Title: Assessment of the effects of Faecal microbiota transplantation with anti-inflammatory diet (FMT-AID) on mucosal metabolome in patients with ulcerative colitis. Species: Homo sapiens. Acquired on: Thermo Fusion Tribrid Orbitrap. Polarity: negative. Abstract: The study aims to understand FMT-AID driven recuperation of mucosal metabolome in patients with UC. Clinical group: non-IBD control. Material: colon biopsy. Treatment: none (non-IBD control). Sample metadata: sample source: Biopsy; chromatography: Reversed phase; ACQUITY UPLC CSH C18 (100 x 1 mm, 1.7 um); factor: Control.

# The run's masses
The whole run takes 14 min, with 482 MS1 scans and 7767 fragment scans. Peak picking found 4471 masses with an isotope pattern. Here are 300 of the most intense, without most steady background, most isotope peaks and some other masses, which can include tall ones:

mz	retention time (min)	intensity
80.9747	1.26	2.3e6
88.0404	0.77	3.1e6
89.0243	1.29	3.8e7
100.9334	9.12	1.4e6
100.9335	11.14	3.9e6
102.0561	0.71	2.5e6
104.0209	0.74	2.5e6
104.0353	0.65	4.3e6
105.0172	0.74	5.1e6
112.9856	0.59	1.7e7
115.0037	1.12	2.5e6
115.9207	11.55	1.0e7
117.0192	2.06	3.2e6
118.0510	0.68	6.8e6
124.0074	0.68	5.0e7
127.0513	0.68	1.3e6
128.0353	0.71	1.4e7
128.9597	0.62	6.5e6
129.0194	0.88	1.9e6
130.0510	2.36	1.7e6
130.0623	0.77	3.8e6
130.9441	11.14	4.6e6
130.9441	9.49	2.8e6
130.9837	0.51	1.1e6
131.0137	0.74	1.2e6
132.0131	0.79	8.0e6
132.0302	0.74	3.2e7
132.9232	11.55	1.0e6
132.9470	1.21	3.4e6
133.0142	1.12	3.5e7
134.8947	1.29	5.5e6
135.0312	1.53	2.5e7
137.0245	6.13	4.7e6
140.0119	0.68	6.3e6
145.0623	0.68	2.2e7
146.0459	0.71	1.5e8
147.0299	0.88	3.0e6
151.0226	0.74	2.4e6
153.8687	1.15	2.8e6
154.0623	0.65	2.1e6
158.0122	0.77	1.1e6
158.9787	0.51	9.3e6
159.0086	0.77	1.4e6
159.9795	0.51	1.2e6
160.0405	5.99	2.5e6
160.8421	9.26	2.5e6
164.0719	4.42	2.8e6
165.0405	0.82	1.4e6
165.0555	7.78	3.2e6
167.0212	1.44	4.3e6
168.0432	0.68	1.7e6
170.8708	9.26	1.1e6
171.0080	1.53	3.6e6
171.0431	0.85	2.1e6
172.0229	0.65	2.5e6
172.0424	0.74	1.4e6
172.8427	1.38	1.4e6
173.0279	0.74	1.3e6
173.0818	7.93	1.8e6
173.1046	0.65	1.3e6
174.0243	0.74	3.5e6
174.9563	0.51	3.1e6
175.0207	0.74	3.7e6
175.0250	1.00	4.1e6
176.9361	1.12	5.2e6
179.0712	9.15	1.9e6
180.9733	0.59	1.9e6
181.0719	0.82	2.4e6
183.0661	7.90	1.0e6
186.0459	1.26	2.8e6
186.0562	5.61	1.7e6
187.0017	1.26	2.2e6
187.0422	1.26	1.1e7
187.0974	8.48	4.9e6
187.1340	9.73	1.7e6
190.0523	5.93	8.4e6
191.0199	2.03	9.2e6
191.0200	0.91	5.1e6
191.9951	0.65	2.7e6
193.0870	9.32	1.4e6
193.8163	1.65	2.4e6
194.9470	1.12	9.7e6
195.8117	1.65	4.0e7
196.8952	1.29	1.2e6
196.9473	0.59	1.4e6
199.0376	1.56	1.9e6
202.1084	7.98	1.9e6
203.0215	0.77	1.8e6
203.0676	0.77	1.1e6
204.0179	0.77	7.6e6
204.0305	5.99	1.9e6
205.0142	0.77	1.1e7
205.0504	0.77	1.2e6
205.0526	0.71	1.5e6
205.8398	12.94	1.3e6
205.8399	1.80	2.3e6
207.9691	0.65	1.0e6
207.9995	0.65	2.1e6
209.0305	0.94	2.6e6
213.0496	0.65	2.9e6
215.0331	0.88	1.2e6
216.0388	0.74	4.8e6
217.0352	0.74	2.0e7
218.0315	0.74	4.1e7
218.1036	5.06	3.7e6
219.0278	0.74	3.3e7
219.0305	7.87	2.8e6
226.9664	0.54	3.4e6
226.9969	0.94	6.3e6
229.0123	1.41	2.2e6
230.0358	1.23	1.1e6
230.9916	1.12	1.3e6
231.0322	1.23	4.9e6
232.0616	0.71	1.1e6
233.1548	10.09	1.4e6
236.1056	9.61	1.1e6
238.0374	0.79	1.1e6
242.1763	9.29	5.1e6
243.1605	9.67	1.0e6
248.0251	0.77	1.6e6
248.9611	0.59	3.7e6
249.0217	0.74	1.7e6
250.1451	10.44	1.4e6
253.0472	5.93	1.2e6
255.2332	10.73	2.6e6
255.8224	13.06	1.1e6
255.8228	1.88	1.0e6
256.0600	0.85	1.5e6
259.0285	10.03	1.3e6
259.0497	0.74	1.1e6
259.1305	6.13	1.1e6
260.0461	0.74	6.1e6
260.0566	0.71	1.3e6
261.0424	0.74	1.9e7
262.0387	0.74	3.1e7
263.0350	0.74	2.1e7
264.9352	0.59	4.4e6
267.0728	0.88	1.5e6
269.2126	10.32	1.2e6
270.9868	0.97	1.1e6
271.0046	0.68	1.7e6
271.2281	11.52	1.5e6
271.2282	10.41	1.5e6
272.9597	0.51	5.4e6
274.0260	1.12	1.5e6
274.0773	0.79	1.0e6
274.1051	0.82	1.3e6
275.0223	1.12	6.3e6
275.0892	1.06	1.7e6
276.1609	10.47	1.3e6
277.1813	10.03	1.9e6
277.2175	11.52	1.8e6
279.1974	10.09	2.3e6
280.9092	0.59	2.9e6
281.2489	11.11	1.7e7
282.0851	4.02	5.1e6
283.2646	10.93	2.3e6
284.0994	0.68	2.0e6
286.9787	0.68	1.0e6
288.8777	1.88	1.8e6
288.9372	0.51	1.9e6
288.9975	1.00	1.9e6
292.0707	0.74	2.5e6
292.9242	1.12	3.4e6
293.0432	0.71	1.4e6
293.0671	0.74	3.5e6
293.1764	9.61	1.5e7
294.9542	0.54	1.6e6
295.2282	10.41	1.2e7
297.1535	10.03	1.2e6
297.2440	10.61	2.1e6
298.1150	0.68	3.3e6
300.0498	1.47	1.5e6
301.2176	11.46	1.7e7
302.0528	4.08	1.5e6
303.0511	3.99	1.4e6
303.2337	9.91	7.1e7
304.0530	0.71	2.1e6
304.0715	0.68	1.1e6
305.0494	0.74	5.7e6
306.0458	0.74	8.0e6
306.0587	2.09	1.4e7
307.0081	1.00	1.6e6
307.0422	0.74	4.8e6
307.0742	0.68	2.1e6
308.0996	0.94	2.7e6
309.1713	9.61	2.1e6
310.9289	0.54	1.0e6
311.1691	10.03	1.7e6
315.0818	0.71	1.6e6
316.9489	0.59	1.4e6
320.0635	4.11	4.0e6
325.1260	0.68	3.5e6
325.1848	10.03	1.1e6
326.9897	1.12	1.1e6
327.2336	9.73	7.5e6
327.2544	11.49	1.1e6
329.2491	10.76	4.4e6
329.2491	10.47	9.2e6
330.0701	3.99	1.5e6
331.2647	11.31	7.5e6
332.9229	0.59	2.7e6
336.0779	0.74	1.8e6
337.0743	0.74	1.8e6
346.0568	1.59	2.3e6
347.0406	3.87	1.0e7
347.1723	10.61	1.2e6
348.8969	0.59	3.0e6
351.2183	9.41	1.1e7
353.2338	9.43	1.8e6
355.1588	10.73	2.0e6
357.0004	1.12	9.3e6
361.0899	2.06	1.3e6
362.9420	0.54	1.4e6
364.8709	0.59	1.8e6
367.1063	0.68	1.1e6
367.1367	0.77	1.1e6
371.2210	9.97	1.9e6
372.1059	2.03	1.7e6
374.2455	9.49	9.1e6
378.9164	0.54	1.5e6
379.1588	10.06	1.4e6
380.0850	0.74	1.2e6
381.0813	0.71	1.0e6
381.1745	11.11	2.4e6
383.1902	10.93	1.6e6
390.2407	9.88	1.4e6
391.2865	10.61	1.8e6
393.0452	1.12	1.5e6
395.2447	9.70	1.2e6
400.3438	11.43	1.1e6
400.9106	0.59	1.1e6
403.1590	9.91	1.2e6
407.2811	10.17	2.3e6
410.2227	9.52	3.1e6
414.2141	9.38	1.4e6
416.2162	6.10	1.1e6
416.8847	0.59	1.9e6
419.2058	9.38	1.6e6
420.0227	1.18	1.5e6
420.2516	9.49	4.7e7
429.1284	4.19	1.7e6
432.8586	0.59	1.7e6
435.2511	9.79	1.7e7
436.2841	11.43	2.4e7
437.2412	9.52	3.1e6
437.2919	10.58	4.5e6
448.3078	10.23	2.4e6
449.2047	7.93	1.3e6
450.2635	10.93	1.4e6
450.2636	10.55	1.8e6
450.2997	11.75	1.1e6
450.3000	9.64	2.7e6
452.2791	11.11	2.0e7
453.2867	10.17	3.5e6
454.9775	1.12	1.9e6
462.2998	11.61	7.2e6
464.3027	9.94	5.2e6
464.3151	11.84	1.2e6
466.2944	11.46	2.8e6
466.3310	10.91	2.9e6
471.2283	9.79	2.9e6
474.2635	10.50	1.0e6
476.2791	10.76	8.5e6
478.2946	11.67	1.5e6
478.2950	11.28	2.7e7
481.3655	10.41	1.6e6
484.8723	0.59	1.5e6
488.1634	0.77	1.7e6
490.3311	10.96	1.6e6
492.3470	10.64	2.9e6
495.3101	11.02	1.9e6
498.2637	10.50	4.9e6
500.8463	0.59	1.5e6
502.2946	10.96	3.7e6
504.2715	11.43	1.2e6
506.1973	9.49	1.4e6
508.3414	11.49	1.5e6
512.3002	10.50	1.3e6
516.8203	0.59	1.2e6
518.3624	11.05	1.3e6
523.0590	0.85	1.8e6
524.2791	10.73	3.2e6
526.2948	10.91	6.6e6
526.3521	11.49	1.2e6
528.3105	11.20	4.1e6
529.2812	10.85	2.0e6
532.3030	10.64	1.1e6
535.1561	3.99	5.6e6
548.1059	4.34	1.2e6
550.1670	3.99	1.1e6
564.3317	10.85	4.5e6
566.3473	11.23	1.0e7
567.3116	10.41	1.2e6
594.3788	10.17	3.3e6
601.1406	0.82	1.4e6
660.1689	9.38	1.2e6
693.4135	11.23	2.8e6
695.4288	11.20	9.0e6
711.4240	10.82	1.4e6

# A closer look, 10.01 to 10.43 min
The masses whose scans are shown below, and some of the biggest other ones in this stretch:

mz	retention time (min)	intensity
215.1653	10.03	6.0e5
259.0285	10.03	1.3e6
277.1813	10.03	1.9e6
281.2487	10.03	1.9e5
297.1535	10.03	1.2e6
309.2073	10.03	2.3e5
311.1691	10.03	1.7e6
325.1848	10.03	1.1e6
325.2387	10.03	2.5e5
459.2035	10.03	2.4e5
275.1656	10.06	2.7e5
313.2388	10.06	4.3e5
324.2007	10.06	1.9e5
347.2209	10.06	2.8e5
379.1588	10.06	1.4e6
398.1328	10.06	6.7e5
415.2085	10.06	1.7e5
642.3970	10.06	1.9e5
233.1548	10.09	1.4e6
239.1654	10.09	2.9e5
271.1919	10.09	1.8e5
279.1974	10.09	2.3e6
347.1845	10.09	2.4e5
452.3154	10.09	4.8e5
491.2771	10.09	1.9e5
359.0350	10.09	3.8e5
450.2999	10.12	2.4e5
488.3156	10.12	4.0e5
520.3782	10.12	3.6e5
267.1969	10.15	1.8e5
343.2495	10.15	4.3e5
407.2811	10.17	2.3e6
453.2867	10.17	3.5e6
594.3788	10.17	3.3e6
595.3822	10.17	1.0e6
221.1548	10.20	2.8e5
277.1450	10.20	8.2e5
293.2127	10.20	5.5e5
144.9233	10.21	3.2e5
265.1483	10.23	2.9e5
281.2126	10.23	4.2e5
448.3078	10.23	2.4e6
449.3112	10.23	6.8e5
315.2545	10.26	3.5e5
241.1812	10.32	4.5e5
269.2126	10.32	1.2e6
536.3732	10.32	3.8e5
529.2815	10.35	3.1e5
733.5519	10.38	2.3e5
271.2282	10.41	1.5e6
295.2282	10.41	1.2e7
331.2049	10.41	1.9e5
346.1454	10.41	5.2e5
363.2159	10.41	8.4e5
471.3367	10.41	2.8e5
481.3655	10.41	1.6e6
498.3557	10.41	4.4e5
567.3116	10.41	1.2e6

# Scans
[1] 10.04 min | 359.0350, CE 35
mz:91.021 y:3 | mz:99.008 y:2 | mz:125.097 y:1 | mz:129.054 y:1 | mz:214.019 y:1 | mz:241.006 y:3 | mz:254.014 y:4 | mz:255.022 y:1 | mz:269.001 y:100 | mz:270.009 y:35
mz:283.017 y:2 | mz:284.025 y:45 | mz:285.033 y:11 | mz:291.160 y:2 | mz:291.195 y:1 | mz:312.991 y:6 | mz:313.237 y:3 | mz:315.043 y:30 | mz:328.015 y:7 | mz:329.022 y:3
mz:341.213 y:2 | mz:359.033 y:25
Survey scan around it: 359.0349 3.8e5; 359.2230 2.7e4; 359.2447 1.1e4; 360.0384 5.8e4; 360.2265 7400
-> Losses from the precursor: CO2 to 315.043, C2H2O3 to 285.033. Formula candidates: C16H11N2O6S- 0.84. If right, neutral C16H12N2O6S, [M-H]-. If C16H11N2O6S-: fragments: 315.043 C15H11N2O4S-, 285.033 C14H9N2O3S-. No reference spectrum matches.

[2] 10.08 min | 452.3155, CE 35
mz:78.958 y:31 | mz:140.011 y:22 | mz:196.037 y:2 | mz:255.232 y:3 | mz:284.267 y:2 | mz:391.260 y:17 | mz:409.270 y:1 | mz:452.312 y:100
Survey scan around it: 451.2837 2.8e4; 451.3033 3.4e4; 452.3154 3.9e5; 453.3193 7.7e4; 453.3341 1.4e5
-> Ion formula C22H47NO6P-; adduct and structure open. Class: Glycerophospholipids.
Peaks: 78.958: O3P-; 140.011: C2H7NO4P-; 196.037: C5H11NO5P-; 255.232: C16H31O2-; 391.260: C20H40O5P-; 452.312: C22H47NO6P- (precursor)

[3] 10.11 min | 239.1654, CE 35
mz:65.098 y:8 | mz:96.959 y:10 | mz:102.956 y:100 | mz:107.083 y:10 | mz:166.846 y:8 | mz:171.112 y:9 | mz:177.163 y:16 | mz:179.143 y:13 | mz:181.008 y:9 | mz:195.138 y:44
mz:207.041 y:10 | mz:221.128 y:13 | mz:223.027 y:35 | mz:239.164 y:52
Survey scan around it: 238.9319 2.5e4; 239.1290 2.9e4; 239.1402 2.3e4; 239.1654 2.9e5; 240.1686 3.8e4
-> Ion formula C14H23O3-; adduct and structure open.

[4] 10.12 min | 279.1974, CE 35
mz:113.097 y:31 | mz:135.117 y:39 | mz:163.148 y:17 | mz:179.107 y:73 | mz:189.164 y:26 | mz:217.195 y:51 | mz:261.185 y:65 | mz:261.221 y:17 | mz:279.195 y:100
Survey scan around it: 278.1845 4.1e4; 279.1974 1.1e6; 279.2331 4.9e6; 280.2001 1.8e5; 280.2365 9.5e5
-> C17H28O3, seen as [M-H]-: FA 17:3;O.
Peaks: 113.097: C7H13O-; 135.117: C10H15-; 163.148: C12H19-; 179.107: C11H15O2-; 189.164: C14H21-; 217.195: C16H25-; 261.185: C17H25O2-; 279.195: C17H27O3- (precursor)

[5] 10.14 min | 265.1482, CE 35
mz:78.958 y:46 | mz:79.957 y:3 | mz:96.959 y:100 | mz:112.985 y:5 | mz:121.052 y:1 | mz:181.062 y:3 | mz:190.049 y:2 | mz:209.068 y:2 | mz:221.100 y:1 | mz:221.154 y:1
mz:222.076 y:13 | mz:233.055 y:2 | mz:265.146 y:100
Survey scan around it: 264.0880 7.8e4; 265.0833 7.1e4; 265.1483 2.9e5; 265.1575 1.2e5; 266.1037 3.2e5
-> Ion C12H25O4S-, likely [M-H]- of C12H26O4S; structure open. Class: Organic sulfuric acids and derivatives. A better scan would help confirm this.
Candidates for C12H26O4S [M-H]-, with the chance of each: 27% Dodecyl sulfate, CCCCCCCCCCCCOS(=O)(=O)O; 6% dodecan-5-yl hydrogen sulfate, CCCCCCCC(CCCC)OS(=O)(=O)O; 6% dodecan-6-yl hydrogen sulfate, CCCCCCC(CCCCC)OS(=O)(=O)O; 4% 7-methylundecyl hydrogen sulfate, CCCCC(C)CCCCCCOS(=O)(=O)O; 4% 2-methylundecyl hydrogen sulfate, CCCCCCCCCC(C)COS(=O)(=O)O; 53% other
Peaks: 96.959: HO4S-; 265.146: C12H25O4S- (precursor)

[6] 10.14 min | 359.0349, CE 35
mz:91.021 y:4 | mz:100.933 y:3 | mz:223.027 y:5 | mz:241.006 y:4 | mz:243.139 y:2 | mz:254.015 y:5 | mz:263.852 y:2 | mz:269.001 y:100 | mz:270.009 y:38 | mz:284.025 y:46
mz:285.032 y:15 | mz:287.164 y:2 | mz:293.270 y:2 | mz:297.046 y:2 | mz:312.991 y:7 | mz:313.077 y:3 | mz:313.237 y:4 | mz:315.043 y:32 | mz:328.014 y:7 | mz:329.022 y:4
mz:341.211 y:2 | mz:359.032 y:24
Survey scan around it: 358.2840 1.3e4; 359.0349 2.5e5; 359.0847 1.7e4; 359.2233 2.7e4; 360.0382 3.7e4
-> Losses from the precursor: CO2 to 315.043, C2H2O3 to 285.032. Formula candidates: C16H11N2O6S- 0.83. If right, neutral C16H12N2O6S, [M-H]-. If C16H11N2O6S-: fragment formulas: 329.022 C15H9N2O5S-, 315.043 C15H11N2O4S-, 285.032 C14H9N2O3S-. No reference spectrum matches.

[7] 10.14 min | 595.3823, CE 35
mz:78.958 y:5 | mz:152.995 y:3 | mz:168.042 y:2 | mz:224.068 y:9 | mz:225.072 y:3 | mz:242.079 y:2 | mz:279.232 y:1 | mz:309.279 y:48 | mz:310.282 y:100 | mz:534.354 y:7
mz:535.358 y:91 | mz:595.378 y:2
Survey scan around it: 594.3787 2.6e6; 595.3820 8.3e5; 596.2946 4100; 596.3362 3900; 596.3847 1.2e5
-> Ion formula C29H57NO9P-; adduct and structure open. What was isolated is the M+1 isotope of that ion.

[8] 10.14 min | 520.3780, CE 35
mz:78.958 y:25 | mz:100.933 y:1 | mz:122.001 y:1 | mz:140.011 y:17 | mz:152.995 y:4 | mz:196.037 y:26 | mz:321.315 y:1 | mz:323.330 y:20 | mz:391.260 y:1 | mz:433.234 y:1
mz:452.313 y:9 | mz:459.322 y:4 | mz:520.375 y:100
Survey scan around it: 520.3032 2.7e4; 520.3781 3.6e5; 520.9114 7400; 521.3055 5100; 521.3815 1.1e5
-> Ion formula C27H55NO6P-; adduct and structure open. Class: Glycerophospholipids.
Peaks: 78.958: O3P-; 122.001: C2H5NO3P-; 140.011: C2H7NO4P-; 152.995: C3H6O5P-; 196.037: C5H11NO5P-; 321.315: C22H41O-; 323.330: C22H43O-; 391.260: C20H40O5P-; 452.313: C22H47NO6P-; 459.322: C25H48O5P-; 520.375: C27H55NO6P- (precursor)

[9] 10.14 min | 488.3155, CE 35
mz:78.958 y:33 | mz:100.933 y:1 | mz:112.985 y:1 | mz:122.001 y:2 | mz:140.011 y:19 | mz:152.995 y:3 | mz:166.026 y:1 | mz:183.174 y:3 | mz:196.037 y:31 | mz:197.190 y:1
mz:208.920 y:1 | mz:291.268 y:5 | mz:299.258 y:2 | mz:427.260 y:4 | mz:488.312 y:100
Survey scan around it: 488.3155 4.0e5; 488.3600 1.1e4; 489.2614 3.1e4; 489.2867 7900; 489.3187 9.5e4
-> Tentatively the lipid LPE O-20:3 (C25H48NO6P, [M-H]-).
Peaks: 78.958: O3P-; 122.001: C2H5NO3P-; 140.011: C2H7NO4P-; 152.995: C3H6O5P-; 183.174: C12H23O-; 196.037: C5H11NO5P-; 291.268: C20H35O-; 299.258: C18H35O3-; 427.260: C23H40O5P-; 488.312: C25H47NO6P- (precursor)

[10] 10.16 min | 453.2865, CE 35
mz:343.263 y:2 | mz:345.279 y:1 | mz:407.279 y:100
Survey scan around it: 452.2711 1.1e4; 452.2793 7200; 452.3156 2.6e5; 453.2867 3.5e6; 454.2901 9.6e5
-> Ion formula C25H41O7-; adduct and structure open. Class: Steroids and steroid derivatives.
Peaks: 407.279: C24H39O5-

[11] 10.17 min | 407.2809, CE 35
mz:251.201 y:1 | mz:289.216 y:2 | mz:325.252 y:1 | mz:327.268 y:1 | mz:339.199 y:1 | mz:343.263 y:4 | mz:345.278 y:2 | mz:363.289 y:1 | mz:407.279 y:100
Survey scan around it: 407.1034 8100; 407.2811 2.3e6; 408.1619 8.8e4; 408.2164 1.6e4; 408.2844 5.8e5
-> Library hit: cholic acid; C24H40O5; [M-H]-; CC(CCC(=O)O)C1CCC2C3C(O)CC4CC(O)CCC4(C)C3CC(O)C12C. Regioisomers cannot be ruled out by MS2.
Peaks: 251.201: C16H27O2-; 289.216: C19H29O2-; 343.263: C23H35O2-; 345.278: C23H37O2-; 363.289: C23H39O3-; 407.279: C24H39O5- (precursor)

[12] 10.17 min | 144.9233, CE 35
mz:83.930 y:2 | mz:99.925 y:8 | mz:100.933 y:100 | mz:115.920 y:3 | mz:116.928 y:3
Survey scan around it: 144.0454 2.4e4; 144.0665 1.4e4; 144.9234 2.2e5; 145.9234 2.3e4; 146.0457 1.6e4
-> Likely inorganic or metal-containing ion.

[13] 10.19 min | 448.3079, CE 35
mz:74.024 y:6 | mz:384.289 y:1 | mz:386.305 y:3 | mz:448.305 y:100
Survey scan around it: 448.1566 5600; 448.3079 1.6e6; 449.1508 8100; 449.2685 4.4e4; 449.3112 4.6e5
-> Ion formula C26H42NO5-; adduct and structure open. Class: Steroids and steroid derivatives.
Peaks: 74.024: C2H4NO2-; 384.289: C25H38NO2-; 386.305: C25H40NO2-; 448.305: C26H42NO5- (precursor)

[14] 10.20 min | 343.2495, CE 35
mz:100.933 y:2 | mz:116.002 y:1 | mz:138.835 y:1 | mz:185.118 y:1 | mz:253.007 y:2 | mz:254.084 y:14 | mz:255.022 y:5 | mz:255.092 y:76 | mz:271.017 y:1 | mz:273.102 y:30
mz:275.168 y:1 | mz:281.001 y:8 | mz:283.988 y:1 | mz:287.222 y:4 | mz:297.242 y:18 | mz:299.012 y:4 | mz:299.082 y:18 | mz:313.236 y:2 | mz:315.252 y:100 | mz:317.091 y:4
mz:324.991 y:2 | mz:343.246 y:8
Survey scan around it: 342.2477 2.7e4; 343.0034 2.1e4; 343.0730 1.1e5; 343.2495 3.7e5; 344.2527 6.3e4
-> Ion formula C19H35O5-; adduct and structure open. Much of the strong signal is not assigned to this ion.

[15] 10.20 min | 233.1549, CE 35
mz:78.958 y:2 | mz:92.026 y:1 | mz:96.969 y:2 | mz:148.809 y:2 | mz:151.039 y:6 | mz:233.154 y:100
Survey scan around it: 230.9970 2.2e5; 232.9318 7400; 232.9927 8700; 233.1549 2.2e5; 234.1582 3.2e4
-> Ion formula probably C15H21O2-.

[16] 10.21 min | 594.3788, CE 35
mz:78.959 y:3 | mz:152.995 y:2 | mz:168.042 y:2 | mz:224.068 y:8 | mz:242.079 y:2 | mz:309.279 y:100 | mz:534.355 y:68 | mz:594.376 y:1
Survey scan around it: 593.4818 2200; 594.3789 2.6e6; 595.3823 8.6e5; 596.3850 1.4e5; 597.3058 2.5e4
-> LPC 20:1, C28H56NO7P, [M+HCOO]-; lysophosphatidylcholine by its class-specific fragments.
Peaks: 224.068: C7H15NO5P-; 309.279: C20H37O2-; 534.355: C27H53NO7P-; 594.376: C29H57NO9P- (precursor)

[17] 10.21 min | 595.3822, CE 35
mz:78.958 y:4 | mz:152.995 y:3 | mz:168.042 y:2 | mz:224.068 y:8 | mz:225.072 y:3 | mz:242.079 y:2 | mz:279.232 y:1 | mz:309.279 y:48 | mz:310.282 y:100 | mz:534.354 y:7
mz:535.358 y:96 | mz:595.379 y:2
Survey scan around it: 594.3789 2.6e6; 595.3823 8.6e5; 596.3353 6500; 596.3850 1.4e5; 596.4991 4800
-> Ion formula C29H57NO9P-; adduct and structure open. What was isolated is the M+1 isotope of that ion.

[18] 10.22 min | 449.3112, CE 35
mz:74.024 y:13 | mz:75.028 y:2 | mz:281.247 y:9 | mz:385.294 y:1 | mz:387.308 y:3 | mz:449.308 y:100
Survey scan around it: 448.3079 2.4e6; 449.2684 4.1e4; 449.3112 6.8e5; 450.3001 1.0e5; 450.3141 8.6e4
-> [M-H]- of C26H43NO5; probably Glycoursodeoxycholic acid, CC(CCC(=O)NCC(=O)O)C1CCC2C3C(O)CC4CC(O)CCC4(C)C3CCC12C or a near isomer. Class: Steroids and steroid derivatives. What was isolated is the M+1 isotope of that ion.

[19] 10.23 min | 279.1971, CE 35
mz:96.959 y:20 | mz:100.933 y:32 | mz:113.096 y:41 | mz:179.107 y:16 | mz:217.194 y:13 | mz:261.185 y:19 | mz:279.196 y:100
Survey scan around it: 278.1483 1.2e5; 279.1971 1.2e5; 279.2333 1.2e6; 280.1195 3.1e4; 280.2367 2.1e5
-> Tentatively the lipid FA 17:3;O (C17H28O3, [M-H]-). The spectrum may be mixed.
Peaks: 113.096: C7H13O-; 179.107: C11H15O2-; 217.194: C16H25-; 261.185: C17H25O2-; 279.196: C17H27O3- (precursor)

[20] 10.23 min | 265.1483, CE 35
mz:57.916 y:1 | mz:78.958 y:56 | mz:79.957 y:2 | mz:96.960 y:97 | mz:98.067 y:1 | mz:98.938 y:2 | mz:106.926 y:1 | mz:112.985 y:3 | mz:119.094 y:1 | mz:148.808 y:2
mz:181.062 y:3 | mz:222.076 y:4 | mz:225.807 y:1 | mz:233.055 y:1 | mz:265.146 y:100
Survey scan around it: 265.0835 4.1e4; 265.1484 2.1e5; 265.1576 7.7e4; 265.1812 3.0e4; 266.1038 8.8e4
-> Ion C12H25O4S-, likely [M-H]- of C12H26O4S; structure open. Class: Organic sulfuric acids and derivatives. A better scan would help confirm this.
Candidates for C12H26O4S [M-H]-, with the chance of each: 24% Dodecyl sulfate, CCCCCCCCCCCCOS(=O)(=O)O; 5% dodecan-5-yl hydrogen sulfate, CCCCCCCC(CCCC)OS(=O)(=O)O; 5% dodecan-6-yl hydrogen sulfate, CCCCCCC(CCCCC)OS(=O)(=O)O; 4% 7-methylundecyl hydrogen sulfate, CCCCC(C)CCCCCCOS(=O)(=O)O; 3% dodecan-4-yl hydrogen sulfate, CCCCCCCCC(CCC)OS(=O)(=O)O; 59% other
Peaks: 96.960: HO4S-; 265.146: C12H25O4S- (precursor)

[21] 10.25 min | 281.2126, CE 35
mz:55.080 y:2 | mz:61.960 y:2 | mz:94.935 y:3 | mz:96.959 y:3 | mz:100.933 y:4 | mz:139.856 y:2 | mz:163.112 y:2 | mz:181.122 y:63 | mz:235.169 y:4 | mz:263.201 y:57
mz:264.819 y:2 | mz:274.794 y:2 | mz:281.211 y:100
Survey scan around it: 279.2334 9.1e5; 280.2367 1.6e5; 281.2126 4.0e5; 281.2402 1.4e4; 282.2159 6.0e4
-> Likely the lipid FA 17:2;O (C17H30O3, [M-H]-).
Peaks: 181.122: C11H17O2-; 235.169: C15H23O2-; 263.201: C17H27O2-; 281.211: C17H29O3- (precursor)

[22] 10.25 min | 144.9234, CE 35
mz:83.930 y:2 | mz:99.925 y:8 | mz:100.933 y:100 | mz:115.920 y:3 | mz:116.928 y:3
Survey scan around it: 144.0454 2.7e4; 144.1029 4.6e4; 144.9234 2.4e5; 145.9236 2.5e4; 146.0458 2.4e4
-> Likely inorganic or metal-containing ion.

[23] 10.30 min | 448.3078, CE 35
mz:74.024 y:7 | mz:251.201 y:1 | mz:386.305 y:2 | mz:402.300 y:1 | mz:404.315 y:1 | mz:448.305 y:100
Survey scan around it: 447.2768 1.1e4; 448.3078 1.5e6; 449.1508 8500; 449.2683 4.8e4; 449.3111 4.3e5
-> Ion formula C26H42NO5-; adduct and structure open. Class: Steroids and steroid derivatives.
Peaks: 74.024: C2H4NO2-; 251.201: C16H27O2-; 386.305: C25H40NO2-; 402.300: C25H40NO3-; 404.315: C25H42NO3-; 448.305: C26H42NO5- (precursor)

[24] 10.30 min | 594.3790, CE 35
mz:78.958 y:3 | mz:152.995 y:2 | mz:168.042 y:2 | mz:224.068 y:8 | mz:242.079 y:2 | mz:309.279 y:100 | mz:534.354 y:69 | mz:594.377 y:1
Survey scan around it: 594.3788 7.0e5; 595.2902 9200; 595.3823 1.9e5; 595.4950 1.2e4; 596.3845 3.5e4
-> lysophosphatidylcholine; LPC 20:1; C28H56NO7P; [M+HCOO]-. Double-bond position and branching are not determined.
Peaks: 224.068: C7H15NO5P-; 309.279: C20H37O2-; 534.354: C27H53NO7P-; 594.377: C29H57NO9P- (precursor)

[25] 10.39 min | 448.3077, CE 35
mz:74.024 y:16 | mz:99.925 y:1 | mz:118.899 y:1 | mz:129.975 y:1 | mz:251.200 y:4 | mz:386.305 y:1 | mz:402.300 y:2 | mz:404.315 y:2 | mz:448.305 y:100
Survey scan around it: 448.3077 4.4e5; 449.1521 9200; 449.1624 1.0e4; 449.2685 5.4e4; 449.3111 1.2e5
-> Ion formula C26H42NO5-; adduct and structure open. Class: Steroids and steroid derivatives.
Peaks: 74.024: C2H4NO2-; 251.200: C16H27O2-; 386.305: C25H40NO2-; 402.300: C25H40NO3-; 404.315: C25H42NO3-; 448.305: C26H42NO5- (precursor)

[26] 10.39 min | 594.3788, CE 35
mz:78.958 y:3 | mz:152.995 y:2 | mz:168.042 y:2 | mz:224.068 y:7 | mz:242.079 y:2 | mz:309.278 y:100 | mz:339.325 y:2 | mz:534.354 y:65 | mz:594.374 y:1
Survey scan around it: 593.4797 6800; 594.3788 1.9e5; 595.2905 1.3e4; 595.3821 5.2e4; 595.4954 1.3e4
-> Lipid: LPC 20:1 (C28H56NO7P, [M+HCOO]-). Double-bond position and branching are not determined.
Peaks: 224.068: C7H15NO5P-; 309.278: C20H37O2-; 534.354: C27H53NO7P-; 594.374: C29H57NO9P- (precursor)

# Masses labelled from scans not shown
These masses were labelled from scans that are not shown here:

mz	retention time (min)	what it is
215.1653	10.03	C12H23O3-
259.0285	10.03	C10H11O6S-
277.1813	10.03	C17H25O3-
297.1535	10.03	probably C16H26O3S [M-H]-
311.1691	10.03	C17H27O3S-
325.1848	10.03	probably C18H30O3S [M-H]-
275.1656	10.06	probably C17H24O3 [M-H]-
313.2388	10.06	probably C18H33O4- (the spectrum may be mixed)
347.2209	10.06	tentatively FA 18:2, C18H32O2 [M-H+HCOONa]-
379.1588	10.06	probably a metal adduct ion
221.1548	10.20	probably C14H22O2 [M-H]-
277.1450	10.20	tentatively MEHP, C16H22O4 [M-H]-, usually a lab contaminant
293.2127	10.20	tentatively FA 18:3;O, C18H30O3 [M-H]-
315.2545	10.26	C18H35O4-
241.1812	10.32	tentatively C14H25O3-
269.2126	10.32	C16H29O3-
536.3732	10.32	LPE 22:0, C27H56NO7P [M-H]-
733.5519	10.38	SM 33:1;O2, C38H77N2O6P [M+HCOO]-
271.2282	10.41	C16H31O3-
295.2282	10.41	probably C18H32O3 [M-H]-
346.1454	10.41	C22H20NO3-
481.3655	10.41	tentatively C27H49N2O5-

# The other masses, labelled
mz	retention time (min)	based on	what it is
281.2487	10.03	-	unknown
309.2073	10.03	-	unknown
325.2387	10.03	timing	probably [M+HCOO]- of the molecule that gives 347.2209 (tentatively FA 18:2)
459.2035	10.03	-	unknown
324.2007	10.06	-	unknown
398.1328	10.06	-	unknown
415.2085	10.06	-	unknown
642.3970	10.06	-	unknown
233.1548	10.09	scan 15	tentatively C15H21O2-
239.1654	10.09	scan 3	probably C14H23O3-
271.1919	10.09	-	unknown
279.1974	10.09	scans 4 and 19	putatively FA 17:3;O, C17H28O3 [M-H]-
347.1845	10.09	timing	probably [M-H+HCOONa]- of the molecule that gives 279.1974 (putatively FA 17:3;O)
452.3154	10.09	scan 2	C22H47NO6P-
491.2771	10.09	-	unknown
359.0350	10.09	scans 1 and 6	unknown
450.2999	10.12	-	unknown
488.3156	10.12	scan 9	tentatively LPE O-20:3, C25H48NO6P [M-H]-
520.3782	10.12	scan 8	C27H55NO6P-
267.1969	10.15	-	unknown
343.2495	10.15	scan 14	probably C19H35O5- (the spectrum may be mixed)
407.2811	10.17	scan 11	putatively cholic acid, C24H40O5 [M-H]-
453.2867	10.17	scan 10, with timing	probably [M+HCOO]- of the molecule that gives 407.2811 (putatively cholic acid)
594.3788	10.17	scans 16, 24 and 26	LPC 20:1, C28H56NO7P [M+HCOO]-
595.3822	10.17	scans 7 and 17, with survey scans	probably an isotope peak of 594.3788
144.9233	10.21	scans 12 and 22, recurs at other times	probably an inorganic or metal-containing ion (perhaps background, or a peak's tail)
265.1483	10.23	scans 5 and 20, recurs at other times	probably C12H26O4S [M-H]- (perhaps background, or a peak's tail)
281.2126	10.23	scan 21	likely FA 17:2;O, C17H30O3 [M-H]-
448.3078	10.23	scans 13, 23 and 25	C26H42NO5-
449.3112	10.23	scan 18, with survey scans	probably an isotope peak of 448.3078
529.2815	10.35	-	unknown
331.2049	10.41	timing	probably [M+Cl]- of the molecule that gives 295.2282 (C18H32O3)
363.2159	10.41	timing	probably [M-H+HCOONa]- of the molecule that gives 295.2282 (C18H32O3)
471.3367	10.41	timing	probably [M+Cl]- of the molecule that gives 481.3655 (tentatively C26H48N2O3)
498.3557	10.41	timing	probably [M+NO3]- of the molecule that gives 481.3655 (tentatively C26H48N2O3)
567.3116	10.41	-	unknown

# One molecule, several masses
- At 10.06 min, 2 masses probably come from one molecule, tentatively FA 18:2 (C18H32O2): 347.2209 [M-H+HCOONa]- and 325.2387 [M+HCOO]-.
- At 10.09 min, 2 masses probably come from one molecule, putatively FA 17:3;O (C17H28O3): 279.1974 [M-H]- and 347.1845 [M-H+HCOONa]-.
- At 10.17 min, 2 masses probably come from one molecule, putatively cholic acid (C24H40O5): 407.2811 [M-H]- and 453.2867 [M+HCOO]-.
- At 10.41 min, 3 masses probably come from one molecule, C18H32O3: 295.2282 [M-H]-, 331.2049 [M+Cl]- and 363.2159 [M-H+HCOONa]-.
- At 10.41 min, 3 masses probably come from one molecule, C26H48N2O3: 481.3655 [M+HCOO]-, 471.3367 [M+Cl]- and 498.3557 [M+NO3]-.